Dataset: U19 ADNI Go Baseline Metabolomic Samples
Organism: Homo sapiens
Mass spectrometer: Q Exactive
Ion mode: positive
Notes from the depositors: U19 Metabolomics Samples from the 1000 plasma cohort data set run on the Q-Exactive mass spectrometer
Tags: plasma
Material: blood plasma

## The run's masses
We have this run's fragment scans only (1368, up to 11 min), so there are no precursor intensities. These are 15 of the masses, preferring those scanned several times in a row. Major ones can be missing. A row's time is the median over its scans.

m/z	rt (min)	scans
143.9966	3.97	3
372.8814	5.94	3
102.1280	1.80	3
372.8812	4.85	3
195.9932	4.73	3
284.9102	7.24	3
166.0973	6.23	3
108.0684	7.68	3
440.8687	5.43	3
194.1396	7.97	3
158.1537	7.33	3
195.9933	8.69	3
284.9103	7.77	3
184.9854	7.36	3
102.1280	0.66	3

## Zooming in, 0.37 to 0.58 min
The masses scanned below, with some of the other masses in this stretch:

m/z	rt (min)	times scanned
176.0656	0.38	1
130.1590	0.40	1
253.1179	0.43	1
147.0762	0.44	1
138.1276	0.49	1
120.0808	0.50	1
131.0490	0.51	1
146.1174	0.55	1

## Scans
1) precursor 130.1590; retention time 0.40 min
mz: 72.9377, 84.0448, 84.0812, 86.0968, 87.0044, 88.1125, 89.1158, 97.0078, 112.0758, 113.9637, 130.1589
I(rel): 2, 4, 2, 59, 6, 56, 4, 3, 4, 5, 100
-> The ion is C8H20N+. Likely class: Organonitrogen compounds.
Peaks: 86.0968 C5H12N+ (C3H8 lost); 88.1125 C5H14N+ (C3H6 lost); 130.1589 C8H20N+ precursor

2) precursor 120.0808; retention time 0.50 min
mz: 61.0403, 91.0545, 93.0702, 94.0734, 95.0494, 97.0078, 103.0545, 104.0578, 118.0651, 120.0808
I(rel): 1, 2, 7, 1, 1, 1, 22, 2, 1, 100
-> The ion is C8H10N+.
Peaks: 91.0545 C7H7+ (CH3N lost); 93.0702 C7H9+ (HCN lost); 103.0545 C8H7+ (NH3 lost); 120.0808 C8H10N+ precursor

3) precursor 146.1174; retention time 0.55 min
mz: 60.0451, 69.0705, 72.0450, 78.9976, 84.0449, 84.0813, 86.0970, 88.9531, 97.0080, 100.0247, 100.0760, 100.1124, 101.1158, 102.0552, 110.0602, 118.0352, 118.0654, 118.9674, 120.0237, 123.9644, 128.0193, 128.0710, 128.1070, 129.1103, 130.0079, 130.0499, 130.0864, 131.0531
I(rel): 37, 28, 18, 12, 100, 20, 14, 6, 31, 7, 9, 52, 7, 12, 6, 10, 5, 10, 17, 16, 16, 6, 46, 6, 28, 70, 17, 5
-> The ion is C7H16NO2+.
Peaks: 60.0451 C2H6NO+ (C5H10O lost); 69.0705 C5H9+ (C2H7NO2 lost); 72.0450 C3H6NO+ (C4H10O lost); 84.0449 C4H6NO+; 84.0813 C5H10N+ (C2H6O2 lost); 86.0970 C5H12N+ (C2H4O2 lost); 100.0760 C5H10NO+ (C2H6O lost); 100.1124 C6H14N+ (CH2O2 lost); 102.0552 C4H8NO2+ (C3H8 lost); 128.1070 C7H14NO+ (H2O lost); 130.0864 C6H12NO2+ (CH4 lost)

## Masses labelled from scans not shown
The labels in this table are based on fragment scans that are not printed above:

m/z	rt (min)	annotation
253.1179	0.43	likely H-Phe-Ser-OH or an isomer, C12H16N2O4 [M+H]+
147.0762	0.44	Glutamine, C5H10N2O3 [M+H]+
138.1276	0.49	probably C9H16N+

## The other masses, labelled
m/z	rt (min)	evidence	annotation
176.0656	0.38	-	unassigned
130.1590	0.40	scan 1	C8H20N+
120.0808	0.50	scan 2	C8H10N+
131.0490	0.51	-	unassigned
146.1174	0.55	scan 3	C7H16NO2+